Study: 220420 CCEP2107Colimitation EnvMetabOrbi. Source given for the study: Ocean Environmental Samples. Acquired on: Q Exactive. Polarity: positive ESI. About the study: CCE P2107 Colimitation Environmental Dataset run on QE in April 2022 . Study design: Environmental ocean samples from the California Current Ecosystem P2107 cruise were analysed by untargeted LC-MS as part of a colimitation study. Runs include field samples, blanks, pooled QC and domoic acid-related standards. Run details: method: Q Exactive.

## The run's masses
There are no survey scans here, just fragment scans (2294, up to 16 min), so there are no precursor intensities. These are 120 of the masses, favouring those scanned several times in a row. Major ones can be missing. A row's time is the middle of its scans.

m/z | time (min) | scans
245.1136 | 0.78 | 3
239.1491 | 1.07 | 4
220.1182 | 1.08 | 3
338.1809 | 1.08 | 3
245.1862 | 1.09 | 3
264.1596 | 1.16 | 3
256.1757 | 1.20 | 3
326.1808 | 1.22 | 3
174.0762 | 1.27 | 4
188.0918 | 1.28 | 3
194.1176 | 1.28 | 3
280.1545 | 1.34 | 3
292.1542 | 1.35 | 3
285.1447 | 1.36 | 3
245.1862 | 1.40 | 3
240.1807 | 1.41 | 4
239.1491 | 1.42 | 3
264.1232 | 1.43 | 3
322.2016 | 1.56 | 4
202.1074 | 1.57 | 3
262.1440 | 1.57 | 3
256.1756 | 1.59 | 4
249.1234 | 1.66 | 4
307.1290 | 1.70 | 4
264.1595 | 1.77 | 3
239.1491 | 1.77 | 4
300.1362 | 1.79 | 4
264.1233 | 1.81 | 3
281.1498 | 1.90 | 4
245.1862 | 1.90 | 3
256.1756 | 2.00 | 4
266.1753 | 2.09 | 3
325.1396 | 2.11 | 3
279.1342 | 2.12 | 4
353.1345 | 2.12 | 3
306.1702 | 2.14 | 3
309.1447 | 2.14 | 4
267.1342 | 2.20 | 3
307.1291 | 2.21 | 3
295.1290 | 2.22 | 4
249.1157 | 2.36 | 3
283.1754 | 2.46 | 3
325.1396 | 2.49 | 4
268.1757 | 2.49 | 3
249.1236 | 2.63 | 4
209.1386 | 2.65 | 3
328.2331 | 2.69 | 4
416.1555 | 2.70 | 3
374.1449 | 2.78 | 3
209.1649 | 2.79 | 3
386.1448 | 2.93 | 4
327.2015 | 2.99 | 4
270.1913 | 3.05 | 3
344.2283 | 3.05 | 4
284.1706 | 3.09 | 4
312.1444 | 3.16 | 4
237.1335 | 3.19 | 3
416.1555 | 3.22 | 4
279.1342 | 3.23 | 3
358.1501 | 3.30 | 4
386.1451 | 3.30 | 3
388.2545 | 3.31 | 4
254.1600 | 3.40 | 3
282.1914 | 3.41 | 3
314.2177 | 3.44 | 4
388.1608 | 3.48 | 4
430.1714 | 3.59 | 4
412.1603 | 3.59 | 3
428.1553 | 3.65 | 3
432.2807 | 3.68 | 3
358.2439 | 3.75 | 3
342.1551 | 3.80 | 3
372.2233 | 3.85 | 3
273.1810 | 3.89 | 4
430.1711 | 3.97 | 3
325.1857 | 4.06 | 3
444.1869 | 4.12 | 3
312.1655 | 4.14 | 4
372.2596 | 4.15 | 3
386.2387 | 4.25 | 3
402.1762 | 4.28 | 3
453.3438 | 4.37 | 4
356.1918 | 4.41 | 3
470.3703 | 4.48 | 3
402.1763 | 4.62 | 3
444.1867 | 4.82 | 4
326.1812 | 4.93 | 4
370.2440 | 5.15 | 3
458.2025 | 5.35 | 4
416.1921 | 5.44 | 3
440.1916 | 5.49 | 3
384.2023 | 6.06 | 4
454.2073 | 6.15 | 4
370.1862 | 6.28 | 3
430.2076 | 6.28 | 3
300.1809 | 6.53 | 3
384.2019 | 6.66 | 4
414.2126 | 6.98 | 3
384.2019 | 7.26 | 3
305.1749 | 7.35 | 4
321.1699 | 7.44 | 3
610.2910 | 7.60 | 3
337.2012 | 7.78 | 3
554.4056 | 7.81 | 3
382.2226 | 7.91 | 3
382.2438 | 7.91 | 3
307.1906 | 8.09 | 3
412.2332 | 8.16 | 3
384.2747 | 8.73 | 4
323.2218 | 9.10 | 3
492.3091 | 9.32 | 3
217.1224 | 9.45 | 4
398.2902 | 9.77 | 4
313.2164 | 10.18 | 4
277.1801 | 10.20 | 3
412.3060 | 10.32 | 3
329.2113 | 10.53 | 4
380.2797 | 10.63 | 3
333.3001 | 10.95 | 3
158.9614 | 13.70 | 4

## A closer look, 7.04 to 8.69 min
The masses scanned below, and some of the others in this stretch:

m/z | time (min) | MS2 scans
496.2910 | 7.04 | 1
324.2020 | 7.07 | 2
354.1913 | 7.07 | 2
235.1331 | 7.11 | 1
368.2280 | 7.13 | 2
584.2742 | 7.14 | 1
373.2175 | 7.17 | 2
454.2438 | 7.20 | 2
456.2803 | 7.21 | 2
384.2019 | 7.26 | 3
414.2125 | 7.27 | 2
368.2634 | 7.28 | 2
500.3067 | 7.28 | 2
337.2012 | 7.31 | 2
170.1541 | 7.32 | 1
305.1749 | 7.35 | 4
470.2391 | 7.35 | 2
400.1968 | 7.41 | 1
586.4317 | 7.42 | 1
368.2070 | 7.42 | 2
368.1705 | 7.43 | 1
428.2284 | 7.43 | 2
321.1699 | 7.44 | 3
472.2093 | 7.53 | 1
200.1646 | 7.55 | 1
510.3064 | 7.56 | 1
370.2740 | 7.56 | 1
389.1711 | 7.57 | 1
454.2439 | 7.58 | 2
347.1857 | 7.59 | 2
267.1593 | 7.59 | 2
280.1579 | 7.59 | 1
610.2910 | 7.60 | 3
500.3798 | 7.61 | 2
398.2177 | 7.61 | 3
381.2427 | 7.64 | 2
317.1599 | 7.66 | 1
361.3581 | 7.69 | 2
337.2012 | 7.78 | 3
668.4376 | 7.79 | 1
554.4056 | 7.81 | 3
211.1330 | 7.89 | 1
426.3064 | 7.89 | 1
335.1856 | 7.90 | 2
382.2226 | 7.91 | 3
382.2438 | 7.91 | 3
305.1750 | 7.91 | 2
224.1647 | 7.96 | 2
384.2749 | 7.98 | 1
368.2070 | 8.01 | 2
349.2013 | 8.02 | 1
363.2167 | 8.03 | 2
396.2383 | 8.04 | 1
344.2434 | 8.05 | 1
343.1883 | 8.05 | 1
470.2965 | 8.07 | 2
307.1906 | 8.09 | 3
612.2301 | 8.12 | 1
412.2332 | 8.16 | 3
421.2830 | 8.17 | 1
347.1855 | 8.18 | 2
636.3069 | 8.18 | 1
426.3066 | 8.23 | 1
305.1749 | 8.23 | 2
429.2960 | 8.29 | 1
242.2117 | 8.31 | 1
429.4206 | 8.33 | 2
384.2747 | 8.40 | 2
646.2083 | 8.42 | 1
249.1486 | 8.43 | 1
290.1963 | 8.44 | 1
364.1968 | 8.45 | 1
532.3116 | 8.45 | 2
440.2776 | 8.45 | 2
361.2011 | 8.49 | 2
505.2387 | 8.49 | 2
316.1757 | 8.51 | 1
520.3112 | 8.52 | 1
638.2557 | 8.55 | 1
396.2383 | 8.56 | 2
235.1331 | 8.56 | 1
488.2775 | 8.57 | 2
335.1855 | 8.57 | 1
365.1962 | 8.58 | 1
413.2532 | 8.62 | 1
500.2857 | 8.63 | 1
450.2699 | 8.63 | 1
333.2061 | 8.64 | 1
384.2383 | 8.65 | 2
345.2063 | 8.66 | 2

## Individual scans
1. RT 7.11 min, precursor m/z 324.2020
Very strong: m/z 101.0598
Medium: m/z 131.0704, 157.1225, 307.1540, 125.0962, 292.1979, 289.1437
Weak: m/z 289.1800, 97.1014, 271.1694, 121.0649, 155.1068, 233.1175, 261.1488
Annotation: C14H30NO7+; most likely C14H26O7 as [M+NH4]+. No structure assigned. (p = 0.84).
Peak assignments: 157.1225 C9H17O2+ | 131.0704 C6H11O3+ | 125.0962 C8H13O+ | 101.0598 C5H9O2+

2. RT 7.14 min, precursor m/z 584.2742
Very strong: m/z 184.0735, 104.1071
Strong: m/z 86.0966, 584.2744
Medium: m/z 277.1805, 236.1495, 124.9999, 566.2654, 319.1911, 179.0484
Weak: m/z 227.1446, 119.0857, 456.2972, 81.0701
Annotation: Fragments with one fitting formula: 104.1071 C5H14NO+, 86.0966 C5H12N+. Often a marker: 104.1071 (choline); isomers are possible.

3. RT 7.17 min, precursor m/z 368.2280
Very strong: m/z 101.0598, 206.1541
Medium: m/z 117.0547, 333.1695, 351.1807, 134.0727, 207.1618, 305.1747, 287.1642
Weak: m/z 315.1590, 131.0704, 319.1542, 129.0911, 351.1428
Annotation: Composition C16H34NO8+; not identified further. This scan alone may not settle the call. (p = 0.95).
Peak assignments: 206.1541 C13H20NO+ | 117.0547 C5H9O3+ | 101.0598 C5H9O2+

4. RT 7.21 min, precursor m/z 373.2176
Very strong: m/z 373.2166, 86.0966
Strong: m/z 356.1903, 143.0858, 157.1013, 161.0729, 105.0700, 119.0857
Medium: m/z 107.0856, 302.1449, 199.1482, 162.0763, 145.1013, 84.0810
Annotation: Precursor loses NH3 to 356.1903. Fragments with one fitting formula: 162.0763 C6H12NO4+, 157.1013 C12H13+, 145.1013 C11H13+, 143.0858 C11H11+, 119.0857 C9H11+, 107.0856 C8H11+, 105.0700 C8H9+, 86.0966 C5H12N+, 84.0810 C5H10N+. Often a marker: 86.0966 (leucine or isoleucine immonium); isomers are possible.

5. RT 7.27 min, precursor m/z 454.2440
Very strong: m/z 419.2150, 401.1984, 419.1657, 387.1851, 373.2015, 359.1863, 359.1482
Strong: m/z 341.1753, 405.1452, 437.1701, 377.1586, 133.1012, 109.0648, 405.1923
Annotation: Composition C23H36NO8+; not identified further. (p = 1.00).
Peak assignments: 405.1923 C22H29O7+ | 373.2015 C22H29O5+ | 359.1863 C21H27O5+ | 359.1482 C20H23O6+ | 341.1753 C21H25O4+ | 133.1012 C10H13+ | 109.0648 C7H9O+

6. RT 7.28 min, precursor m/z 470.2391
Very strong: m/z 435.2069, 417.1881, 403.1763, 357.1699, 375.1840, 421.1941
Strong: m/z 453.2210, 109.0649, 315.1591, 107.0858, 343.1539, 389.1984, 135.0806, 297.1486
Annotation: Composition C23H36NO9+; not identified further. (p = 1.00).
Peak assignments: 403.1763 C22H27O7+ | 357.1699 C21H25O5+ | 343.1539 C20H23O5+ | 135.0806 C9H11O+ | 109.0649 C7H9O+ | 107.0858 C8H11+

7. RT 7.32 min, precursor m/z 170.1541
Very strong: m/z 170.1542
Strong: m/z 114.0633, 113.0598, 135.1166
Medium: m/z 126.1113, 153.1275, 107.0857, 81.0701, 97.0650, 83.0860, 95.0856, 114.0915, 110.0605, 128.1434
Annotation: C10H20NO+; most likely C10H19NO as [M+H]+. No structure assigned.

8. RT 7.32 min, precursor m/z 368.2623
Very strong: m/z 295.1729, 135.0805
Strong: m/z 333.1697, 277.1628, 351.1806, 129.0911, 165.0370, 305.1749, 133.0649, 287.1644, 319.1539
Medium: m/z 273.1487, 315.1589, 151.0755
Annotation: Tentative composition C21H38NO2S+. (p = 0.56).
Peak assignments: 295.1729 C17H27O2S+ (C4H11N lost) | 165.0370 C9H9OS+ | 151.0755 C9H11O2+ | 135.0805 C9H11O+ | 133.0649 C9H9O+ | 129.0911 C7H13O2+

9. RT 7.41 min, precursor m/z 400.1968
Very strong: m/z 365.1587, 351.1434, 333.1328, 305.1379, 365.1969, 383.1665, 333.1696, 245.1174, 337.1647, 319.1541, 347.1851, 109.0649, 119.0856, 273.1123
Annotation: Composition C19H30NO8+; not identified further. (p = 1.00).
Peak assignments: 351.1434 C18H23O7+ | 337.1647 C18H25O6+ (CH5NO2 lost) | 333.1328 C18H21O6+ | 319.1541 C18H23O5+ | 305.1379 C17H21O5+ | 273.1123 C16H17O4+ | 119.0856 C9H11+ | 109.0649 C7H9O+

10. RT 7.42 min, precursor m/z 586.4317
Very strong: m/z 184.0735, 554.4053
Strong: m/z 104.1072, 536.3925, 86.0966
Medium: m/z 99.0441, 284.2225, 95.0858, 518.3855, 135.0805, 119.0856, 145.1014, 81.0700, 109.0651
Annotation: Precursor loses CH4O to 554.4053. Fragments with one fitting formula: 145.1014 C11H13+, 135.0805 C9H11O+, 119.0856 C9H11+, 109.0651 C7H9O+, 104.1072 C5H14NO+, 99.0441 C5H7O2+, 95.0858 C7H11+, 86.0966 C5H12N+, 81.0700 C6H9+. Often a marker: 104.1072 (choline); isomers are possible.

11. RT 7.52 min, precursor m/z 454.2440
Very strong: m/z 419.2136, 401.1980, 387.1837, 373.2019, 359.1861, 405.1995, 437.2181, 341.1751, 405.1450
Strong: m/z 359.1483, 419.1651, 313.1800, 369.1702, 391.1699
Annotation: Composition C23H36NO8+; not identified further. (p = 1.00).
Peak assignments: 437.2181 C23H33O8+ (NH3 lost) | 373.2019 C22H29O5+ | 369.1702 C22H25O5+ | 359.1861 C21H27O5+ | 359.1483 C20H23O6+ | 341.1751 C21H25O4+ | 313.1800 C20H25O3+

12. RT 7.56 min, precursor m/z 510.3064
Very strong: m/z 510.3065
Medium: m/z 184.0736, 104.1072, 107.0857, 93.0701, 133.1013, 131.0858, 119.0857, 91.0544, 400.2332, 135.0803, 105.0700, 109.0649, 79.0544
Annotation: Tentative formulas, best first: C27H44NO8+, score 0.80. Under C27H44NO8+: fragment formulas: 400.2332 C20H34NO7+, 135.0803 C9H11O+, 133.1013 C10H13+, 131.0858 C10H11+, 119.0857 C9H11+, 109.0649 C7H9O+, 107.0857 C8H11+, 105.0700 C8H9+, 93.0701 C7H9+, 91.0544 C7H7+, 79.0544 C6H7+.

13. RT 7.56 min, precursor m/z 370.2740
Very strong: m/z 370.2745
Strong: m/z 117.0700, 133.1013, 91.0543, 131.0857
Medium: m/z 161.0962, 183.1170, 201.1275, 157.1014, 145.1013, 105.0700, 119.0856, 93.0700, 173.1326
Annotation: Tentative composition C24H36NO2+. (p = 0.72).
Peak assignments: 370.2745 C24H36NO2+ (precursor) | 201.1275 C14H17O+ | 183.1170 C14H15+ | 173.1326 C13H17+ | 161.0962 C11H13O+ | 157.1014 C12H13+ | 145.1013 C11H13+ | 133.1013 C10H13+ | 131.0857 C10H11+ | 119.0856 C9H11+ | 117.0700 C9H9+ | 105.0700 C8H9+ | 93.0700 C7H9+ | 91.0543 C7H7+

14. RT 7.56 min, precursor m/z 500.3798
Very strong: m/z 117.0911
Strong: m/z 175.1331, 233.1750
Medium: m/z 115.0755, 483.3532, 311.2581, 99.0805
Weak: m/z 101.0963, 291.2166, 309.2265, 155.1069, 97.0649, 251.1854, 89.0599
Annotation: [M+NH4]+ of C24H50O9, probably PPG (8), CC(O)COC(C)COC(C)COC(C)COC(C)COC(C)COC(C)COC(C)CO. (p = 0.75).
Chance of each structure for C24H50O9 [M+NH4]+: PPG (8), CC(O)COC(C)COC(C)COC(C)COC(C)COC(C)COC(C)COC(C)CO 0.75 | OCCCOCCCOCCCOCCCOCCCOCCCOCCCOCCCO 0.05 | CC(O)COC(C)COC(C)COC(C)COCC(C)OCC(C)OCC(C)OCC(C)O 0.04 | none of these 0.16
Peak assignments: 483.3532 C24H51O9+ (NH3 lost) | 233.1750 C12H25O4+ | 175.1331 C9H19O3+ | 117.0911 C6H13O2+ | 115.0755 C6H11O2+ | 99.0805 C6H11O+

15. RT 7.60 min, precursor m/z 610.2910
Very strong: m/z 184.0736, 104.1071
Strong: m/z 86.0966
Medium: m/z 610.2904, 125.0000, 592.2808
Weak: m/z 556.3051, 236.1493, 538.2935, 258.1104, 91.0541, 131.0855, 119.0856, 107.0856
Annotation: Fragments with one fitting formula: 104.1071 C5H14NO+, 86.0966 C5H12N+. Often a marker: 104.1071 (choline); isomers are possible.

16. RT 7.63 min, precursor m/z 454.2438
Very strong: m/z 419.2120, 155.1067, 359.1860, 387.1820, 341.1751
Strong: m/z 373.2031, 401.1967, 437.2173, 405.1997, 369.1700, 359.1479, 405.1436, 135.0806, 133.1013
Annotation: C23H36NO8+; most likely C23H32O8 as [M+NH4]+. No structure assigned. (p = 0.97).
Peak assignments: 437.2173 C23H33O8+ (NH3 lost) | 401.1967 C23H29O6+ (2 H2O + NH3 lost) | 369.1700 C22H25O5+ | 359.1860 C21H27O5+ | 341.1751 C21H25O4+ | 155.1067 C9H15O2+ | 135.0806 C9H11O+ | 133.1013 C10H13+

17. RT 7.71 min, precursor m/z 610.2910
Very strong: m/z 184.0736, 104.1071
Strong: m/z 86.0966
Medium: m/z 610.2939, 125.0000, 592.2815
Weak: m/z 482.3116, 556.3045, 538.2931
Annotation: Fragments with one fitting formula: 104.1071 C5H14NO+, 86.0966 C5H12N+. Often a marker: 104.1071 (choline); isomers are possible.

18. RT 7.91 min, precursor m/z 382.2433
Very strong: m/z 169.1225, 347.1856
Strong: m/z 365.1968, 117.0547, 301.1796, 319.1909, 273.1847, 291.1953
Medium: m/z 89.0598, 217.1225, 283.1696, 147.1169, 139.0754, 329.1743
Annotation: Composition C17H36NO8+; not identified further. This scan alone may not settle the call. Much of the strong signal is not assigned to this ion.

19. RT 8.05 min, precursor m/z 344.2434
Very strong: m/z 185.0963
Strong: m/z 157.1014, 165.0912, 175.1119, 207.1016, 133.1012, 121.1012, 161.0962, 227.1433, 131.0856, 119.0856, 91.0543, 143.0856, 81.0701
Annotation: Composition C18H34NO5+; not identified further. This scan alone may not settle the call. (p = 0.95).
Peak assignments: 227.1433 C16H19O+ | 185.0963 C13H13O+ | 175.1119 C12H15O+ | 165.0912 C10H13O2+ | 161.0962 C11H13O+ | 157.1014 C12H13+ | 143.0856 C11H11+ | 133.1012 C10H13+ | 131.0856 C10H11+ | 121.1012 C9H13+ | 119.0856 C9H11+ | 91.0543 C7H7+ | 81.0701 C6H9+

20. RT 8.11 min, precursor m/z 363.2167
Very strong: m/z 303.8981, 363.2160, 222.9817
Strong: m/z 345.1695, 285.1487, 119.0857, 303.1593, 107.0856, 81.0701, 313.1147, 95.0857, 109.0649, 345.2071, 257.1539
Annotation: Tentative composition C21H31O5+. (p = 0.80).
Chance of each structure for C21H30O5 [M+H]+: CC12CCC(=O)C=C1CCC1C2C(=O)CC2(C)C1CCC2(O)C(O)CO 0.10 | none of these 0.90
Peak assignments: 363.2160 C21H31O5+ (precursor) | 345.2071 C21H29O4+ (H2O lost) | 303.1593 C18H23O4+ (C3H8O lost) | 285.1487 C18H21O3+ | 257.1539 C17H21O2+ | 119.0857 C9H11+ | 109.0649 C7H9O+ | 107.0856 C8H11+ | 95.0857 C7H11+ | 81.0701 C6H9+

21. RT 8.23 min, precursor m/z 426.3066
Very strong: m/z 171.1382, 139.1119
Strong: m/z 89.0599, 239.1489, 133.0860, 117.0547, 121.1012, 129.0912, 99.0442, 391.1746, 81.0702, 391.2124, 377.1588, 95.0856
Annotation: C20H44NO8+; most likely C20H40O8 as [M+NH4]+. No structure assigned. (p = 0.86).
Peak assignments: 239.1489 C10H23O6+ | 171.1382 C10H19O2+ | 139.1119 C9H15O+ | 133.0860 C6H13O3+ | 129.0912 C7H13O2+ | 121.1012 C9H13+ | 117.0547 C5H9O3+ | 99.0442 C5H7O2+ | 95.0856 C7H11+ | 89.0599 C4H9O2+ | 81.0702 C6H9+

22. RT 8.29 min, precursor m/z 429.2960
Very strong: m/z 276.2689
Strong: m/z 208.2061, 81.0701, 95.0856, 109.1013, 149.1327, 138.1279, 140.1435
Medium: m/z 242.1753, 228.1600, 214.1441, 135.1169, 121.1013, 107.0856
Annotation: Tentative composition C22H41N2O6+. (p = 0.72).
Peak assignments: 276.2689 C19H34N+ | 242.1753 C13H24NO3+ | 228.1600 C12H22NO3+ | 214.1441 C11H20NO3+ | 208.2061 C14H26N+ | 149.1327 C11H17+ | 140.1435 C9H18N+ | 138.1279 C9H16N+ | 135.1169 C10H15+ | 121.1013 C9H13+ | 109.1013 C8H13+ | 107.0856 C8H11+ | 95.0856 C7H11+ | 81.0701 C6H9+

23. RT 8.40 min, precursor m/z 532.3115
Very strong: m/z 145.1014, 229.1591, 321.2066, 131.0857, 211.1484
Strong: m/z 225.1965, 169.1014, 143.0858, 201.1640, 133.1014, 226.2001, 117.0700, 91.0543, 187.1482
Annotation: C26H46NO10+; most likely C26H42O10 as [M+NH4]+. No structure assigned. (p = 0.96).
Peak assignments: 321.2066 C19H29O4+ | 229.1591 C16H21O+ | 211.1484 C16H19+ | 201.1640 C15H21+ | 187.1482 C14H19+ | 169.1014 C13H13+ | 145.1014 C11H13+ | 143.0858 C11H11+ | 133.1014 C10H13+ | 131.0857 C10H11+ | 117.0700 C9H9+ | 91.0543 C7H7+

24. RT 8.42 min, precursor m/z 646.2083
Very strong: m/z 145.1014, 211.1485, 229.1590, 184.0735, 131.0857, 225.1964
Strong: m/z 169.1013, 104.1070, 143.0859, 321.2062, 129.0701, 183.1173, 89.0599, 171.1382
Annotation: Fragments with one fitting formula: 171.1382 C10H19O2+, 169.1013 C13H13+, 145.1014 C11H13+, 143.0859 C11H11+, 131.0857 C10H11+, 129.0701 C10H9+, 104.1070 C5H14NO+, 89.0599 C4H9O2+. Often a marker: 104.1070 (choline), 89.0599 (polyethylene glycol unit); isomers are possible. Tentative formulas, best first: C38H32NO9+, score 0.39.

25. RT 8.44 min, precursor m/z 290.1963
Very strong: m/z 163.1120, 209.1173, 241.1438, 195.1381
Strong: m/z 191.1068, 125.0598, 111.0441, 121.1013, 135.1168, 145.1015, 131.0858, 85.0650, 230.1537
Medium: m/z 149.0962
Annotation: Composition C14H28NO5+; not identified further. (p = 1.00).
Peak assignments: 241.1438 C13H21O4+ | 209.1173 C12H17O3+ | 195.1381 C12H19O2+ | 191.1068 C12H15O2+ | 163.1120 C11H15O+ | 149.0962 C10H13O+ | 145.1015 C11H13+ | 135.1168 C10H15+ | 131.0858 C10H11+ | 125.0598 C7H9O2+ | 121.1013 C9H13+ | 111.0441 C6H7O2+ | 85.0650 C5H9O+

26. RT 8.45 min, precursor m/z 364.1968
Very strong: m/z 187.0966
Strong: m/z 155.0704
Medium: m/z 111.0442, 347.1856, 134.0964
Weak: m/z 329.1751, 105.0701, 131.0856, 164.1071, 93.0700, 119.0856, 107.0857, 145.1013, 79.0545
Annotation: C16H30NO8+; most likely C16H26O8 as [M+NH4]+. No structure assigned. (p = 0.90).
Chance of each structure for C16H26O8 [M+NH4]+: COC(=O)CCCCC(=O)OCCOC(=O)CCCCC(=O)OC (in silico) 0.13 | COC(=O)CCCCC(=O)COCOC(=O)CCCCC(=O)OC 0.05 | none of these 0.82
Peak assignments: 187.0966 C9H15O4+ | 155.0704 C8H11O3+ | 111.0442 C6H7O2+

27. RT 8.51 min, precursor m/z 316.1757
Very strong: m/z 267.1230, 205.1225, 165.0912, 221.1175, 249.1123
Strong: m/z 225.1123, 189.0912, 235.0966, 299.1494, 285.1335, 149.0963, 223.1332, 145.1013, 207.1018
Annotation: C15H26NO6+; most likely C15H22O6 as [M+NH4]+. No structure assigned. (p = 0.99).
Peak assignments: 299.1494 C15H23O6+ (NH3 lost) | 285.1335 C14H21O6+ (CH5N lost) | 267.1230 C14H19O5+ | 249.1123 C14H17O4+ | 235.0966 C13H15O4+ | 225.1123 C12H17O4+ (C3H9NO2 lost) | 223.1332 C13H19O3+ (C2H7NO3 lost) | 221.1175 C13H17O3+ | 207.1018 C12H15O3+ | 205.1225 C13H17O2+ | 189.0912 C12H13O2+ | 165.0912 C10H13O2+ | 149.0963 C10H13O+ | 145.1013 C11H13+

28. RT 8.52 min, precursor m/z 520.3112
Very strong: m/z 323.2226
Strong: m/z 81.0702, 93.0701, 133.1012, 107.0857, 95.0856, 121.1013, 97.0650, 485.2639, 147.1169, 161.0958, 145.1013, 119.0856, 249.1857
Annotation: C25H46NO10+; most likely C25H42O10 as [M+NH4]+. No structure assigned. (p = 0.96).
Peak assignments: 323.2226 C19H31O4+ | 249.1857 C16H25O2+ | 161.0958 C11H13O+ | 147.1169 C11H15+ | 145.1013 C11H13+ | 133.1012 C10H13+ | 121.1013 C9H13+ | 119.0856 C9H11+ | 107.0857 C8H11+ | 97.0650 C6H9O+ | 95.0856 C7H11+ | 93.0701 C7H9+ | 81.0702 C6H9+

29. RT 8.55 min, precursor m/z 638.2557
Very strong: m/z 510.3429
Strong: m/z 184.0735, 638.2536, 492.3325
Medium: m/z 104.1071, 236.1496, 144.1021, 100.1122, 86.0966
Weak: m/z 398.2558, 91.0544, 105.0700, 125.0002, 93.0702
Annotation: Fragments with one fitting formula: 144.1021 C7H14NO2+, 104.1071 C5H14NO+, 100.1122 C6H14N+, 86.0966 C5H12N+.

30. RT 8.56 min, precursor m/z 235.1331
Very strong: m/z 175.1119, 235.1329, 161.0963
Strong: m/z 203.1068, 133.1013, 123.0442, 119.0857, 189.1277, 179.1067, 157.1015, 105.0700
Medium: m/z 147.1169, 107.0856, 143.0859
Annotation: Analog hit: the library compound | COC(=O)C1=CC(O)C23OC1CC2(C)CCC(C(C)C)O3 | [M+H-2H2O]+ | delta -26.0157 | -C2H2. That gives C14H19O3+. The link is tentative.
Peak assignments: 235.1329 C14H19O3+ (precursor) | 203.1068 C13H15O2+ (CH4O lost) | 175.1119 C12H15O+ (C2H4O2 lost) | 161.0963 C11H13O+ (C3H6O2 lost) | 157.1015 C12H13+ (C2H6O3 lost) | 147.1169 C11H15+ (C3H4O3 lost) | 143.0859 C11H11+ (C3H8O3 lost) | 133.1013 C10H13+ | 123.0442 C7H7O2+ | 119.0857 C9H11+ | 107.0856 C8H11+ | 105.0700 C8H9+

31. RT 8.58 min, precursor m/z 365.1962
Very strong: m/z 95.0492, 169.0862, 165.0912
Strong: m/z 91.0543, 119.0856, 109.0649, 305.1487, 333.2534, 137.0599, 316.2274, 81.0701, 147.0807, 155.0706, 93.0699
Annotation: Composition C20H29O6+; not identified further. (p = 1.00).
Peak assignments: 169.0862 C9H13O3+ | 165.0912 C10H13O2+ | 155.0706 C8H11O3+ | 147.0807 C10H11O+ | 137.0599 C8H9O2+ | 119.0856 C9H11+ | 109.0649 C7H9O+ | 95.0492 C6H7O+ | 93.0699 C7H9+ | 91.0543 C7H7+ | 81.0701 C6H9+

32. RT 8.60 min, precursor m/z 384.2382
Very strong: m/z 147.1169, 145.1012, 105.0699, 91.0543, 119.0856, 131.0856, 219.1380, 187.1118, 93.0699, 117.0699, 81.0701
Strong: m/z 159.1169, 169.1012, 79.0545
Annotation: C20H34NO6+; most likely C20H30O6 as [M+NH4]+. No structure assigned. (p = 0.98).
Peak assignments: 219.1380 C14H19O2+ | 187.1118 C13H15O+ | 169.1012 C13H13+ | 159.1169 C12H15+ | 147.1169 C11H15+ | 145.1012 C11H13+ | 131.0856 C10H11+ | 119.0856 C9H11+ | 117.0699 C9H9+ | 105.0699 C8H9+ | 93.0699 C7H9+ | 91.0543 C7H7+ | 81.0701 C6H9+ | 79.0545 C6H7+

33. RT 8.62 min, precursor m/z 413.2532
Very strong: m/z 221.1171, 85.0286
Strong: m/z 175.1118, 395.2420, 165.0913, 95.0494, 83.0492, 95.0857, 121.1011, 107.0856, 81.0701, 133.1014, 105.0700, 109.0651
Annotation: Tentative composition C22H37O7+. (p = 0.83).
Peak assignments: 221.1171 C13H17O3+ | 175.1118 C12H15O+ | 165.0913 C10H13O2+ | 133.1014 C10H13+ | 121.1011 C9H13+ | 109.0651 C7H9O+ | 107.0856 C8H11+ | 105.0700 C8H9+ | 95.0857 C7H11+ | 95.0494 C6H7O+ | 85.0286 C4H5O2+ | 83.0492 C5H7O+ | 81.0701 C6H9+

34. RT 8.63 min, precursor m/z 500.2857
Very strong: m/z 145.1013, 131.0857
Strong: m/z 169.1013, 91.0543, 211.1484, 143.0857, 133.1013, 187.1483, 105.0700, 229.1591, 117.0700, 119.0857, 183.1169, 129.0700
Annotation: C25H42NO9+; most likely C25H38O9 as [M+NH4]+. No structure assigned. (p = 0.99).
Peak assignments: 229.1591 C16H21O+ | 211.1484 C16H19+ | 187.1483 C14H19+ | 183.1169 C14H15+ | 169.1013 C13H13+ | 145.1013 C11H13+ | 143.0857 C11H11+ | 133.1013 C10H13+ | 131.0857 C10H11+ | 129.0700 C10H9+ | 119.0857 C9H11+ | 117.0700 C9H9+ | 105.0700 C8H9+ | 91.0543 C7H7+

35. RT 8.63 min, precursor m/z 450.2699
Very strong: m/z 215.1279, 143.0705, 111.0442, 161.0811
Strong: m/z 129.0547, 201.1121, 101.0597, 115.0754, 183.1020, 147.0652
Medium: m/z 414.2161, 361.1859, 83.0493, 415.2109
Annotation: C21H40NO9+; most likely C21H36O9 as [M+NH4]+. No structure assigned. (p = 0.98).
Peak assignments: 361.1859 C17H29O8+ (C4H11NO lost) | 215.1279 C11H19O4+ | 201.1121 C10H17O4+ | 183.1020 C10H15O3+ | 161.0811 C7H13O4+ | 147.0652 C6H11O4+ | 143.0705 C7H11O3+ | 129.0547 C6H9O3+ | 115.0754 C6H11O2+ | 111.0442 C6H7O2+ | 101.0597 C5H9O2+ | 83.0493 C5H7O+

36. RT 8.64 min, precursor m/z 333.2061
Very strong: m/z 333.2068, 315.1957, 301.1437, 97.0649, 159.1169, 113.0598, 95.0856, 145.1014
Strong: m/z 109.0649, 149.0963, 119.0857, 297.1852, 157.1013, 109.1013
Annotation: Composition C20H29O4+; not identified further. (p = 1.00).
Peak assignments: 333.2068 C20H29O4+ (precursor) | 315.1957 C20H27O3+ (H2O lost) | 297.1852 C20H25O2+ (2 H2O lost) | 159.1169 C12H15+ | 157.1013 C12H13+ | 149.0963 C10H13O+ | 145.1014 C11H13+ | 119.0857 C9H11+ | 113.0598 C6H9O2+ | 109.1013 C8H13+ | 109.0649 C7H9O+ | 97.0649 C6H9O+ | 95.0856 C7H11+

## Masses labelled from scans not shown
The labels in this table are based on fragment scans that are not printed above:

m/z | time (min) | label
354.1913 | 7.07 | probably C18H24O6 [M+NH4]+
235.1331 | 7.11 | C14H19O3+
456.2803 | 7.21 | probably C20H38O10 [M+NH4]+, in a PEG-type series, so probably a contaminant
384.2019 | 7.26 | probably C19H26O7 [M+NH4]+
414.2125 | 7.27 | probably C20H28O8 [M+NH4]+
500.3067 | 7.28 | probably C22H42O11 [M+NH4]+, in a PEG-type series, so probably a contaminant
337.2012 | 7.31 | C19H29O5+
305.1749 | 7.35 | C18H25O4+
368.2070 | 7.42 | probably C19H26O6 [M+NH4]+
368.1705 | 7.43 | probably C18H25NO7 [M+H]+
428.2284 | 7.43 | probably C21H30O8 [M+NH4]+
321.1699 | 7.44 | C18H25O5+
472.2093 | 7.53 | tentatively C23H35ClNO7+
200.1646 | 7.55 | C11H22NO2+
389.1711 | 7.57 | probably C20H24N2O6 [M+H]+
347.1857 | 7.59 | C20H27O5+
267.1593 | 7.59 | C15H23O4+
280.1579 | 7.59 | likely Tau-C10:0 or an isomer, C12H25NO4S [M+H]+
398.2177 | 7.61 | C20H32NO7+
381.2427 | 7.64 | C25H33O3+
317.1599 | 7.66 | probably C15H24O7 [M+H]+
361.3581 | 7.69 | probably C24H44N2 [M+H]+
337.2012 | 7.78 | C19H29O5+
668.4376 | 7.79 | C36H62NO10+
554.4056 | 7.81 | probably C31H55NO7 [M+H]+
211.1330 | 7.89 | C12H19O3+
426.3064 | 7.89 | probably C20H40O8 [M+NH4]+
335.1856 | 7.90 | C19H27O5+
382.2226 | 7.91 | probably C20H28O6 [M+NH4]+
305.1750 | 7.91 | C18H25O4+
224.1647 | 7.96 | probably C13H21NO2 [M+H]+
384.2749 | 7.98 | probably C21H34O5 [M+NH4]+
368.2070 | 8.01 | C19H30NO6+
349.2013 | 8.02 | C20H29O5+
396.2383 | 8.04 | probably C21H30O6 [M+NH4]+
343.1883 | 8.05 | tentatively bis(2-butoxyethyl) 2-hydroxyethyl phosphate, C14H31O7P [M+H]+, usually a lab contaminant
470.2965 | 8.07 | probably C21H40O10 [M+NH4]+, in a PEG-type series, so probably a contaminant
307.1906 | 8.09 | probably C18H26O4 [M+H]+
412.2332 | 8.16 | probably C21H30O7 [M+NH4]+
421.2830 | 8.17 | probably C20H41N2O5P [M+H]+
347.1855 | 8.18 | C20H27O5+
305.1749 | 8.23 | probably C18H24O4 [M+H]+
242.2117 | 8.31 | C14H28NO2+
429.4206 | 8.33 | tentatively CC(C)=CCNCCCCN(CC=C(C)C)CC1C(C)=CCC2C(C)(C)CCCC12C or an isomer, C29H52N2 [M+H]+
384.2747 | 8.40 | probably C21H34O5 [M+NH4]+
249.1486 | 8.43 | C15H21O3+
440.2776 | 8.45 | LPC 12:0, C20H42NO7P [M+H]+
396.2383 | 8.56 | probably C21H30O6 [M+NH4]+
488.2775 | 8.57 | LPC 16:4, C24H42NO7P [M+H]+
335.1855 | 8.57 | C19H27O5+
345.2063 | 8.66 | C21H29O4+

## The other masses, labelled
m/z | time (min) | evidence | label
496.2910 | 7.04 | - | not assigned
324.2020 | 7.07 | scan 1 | probably C14H26O7 [M+NH4]+, in a PEG-type series, so probably a contaminant
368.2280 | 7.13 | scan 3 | probably C16H34NO8+, in a PEG-type series, so probably a contaminant
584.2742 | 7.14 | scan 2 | not assigned
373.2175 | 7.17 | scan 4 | not assigned
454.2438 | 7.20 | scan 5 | C23H36NO8+
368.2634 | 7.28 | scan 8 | tentatively C21H38NO2S+
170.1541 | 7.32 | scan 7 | probably C10H19NO [M+H]+
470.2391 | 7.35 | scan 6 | C23H36NO9+
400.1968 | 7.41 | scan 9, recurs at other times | C19H30NO8+ (perhaps background, or a peak's tail)
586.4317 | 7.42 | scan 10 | not assigned
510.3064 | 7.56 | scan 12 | not assigned
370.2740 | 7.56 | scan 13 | tentatively C24H36NO2+
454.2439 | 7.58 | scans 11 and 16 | probably C23H32O8 [M+NH4]+
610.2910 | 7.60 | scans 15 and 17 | not assigned
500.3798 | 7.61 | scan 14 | likely PPG (8), C24H50O9 [M+NH4]+, usually a lab contaminant
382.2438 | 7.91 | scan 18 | probably C17H36NO8+ (the spectrum may be mixed), in a PEG-type series, so probably a contaminant
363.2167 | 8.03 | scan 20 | tentatively C21H31O5+
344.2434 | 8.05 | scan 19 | probably C18H34NO5+
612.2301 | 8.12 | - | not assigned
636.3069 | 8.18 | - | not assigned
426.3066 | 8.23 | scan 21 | probably C20H40O8 [M+NH4]+
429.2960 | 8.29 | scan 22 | tentatively C22H41N2O6+
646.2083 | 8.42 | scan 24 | not assigned
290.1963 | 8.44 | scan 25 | C14H28NO5+
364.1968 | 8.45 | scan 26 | probably C16H26O8 [M+NH4]+
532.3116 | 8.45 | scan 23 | probably C26H42O10 [M+NH4]+
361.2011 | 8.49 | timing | probably [M+H-H2O]+ of the molecule that gives 396.2383 (C21H30O6)
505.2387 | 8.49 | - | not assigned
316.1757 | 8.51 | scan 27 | probably C15H22O6 [M+NH4]+
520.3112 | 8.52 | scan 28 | probably C25H42O10 [M+NH4]+
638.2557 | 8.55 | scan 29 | not assigned
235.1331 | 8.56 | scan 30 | C14H19O3+
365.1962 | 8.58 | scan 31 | C20H29O6+
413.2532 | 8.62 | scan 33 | tentatively C22H37O7+
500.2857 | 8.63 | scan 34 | probably C25H38O9 [M+NH4]+
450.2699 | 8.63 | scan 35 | probably C21H36O9 [M+NH4]+
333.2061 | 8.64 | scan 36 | C20H29O4+
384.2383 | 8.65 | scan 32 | probably C20H30O6 [M+NH4]+

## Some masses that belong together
- At 8.56 min, 2 masses probably come from one molecule, C21H30O6: 396.2383 [M+NH4]+ and 361.2011 [M+H-H2O]+.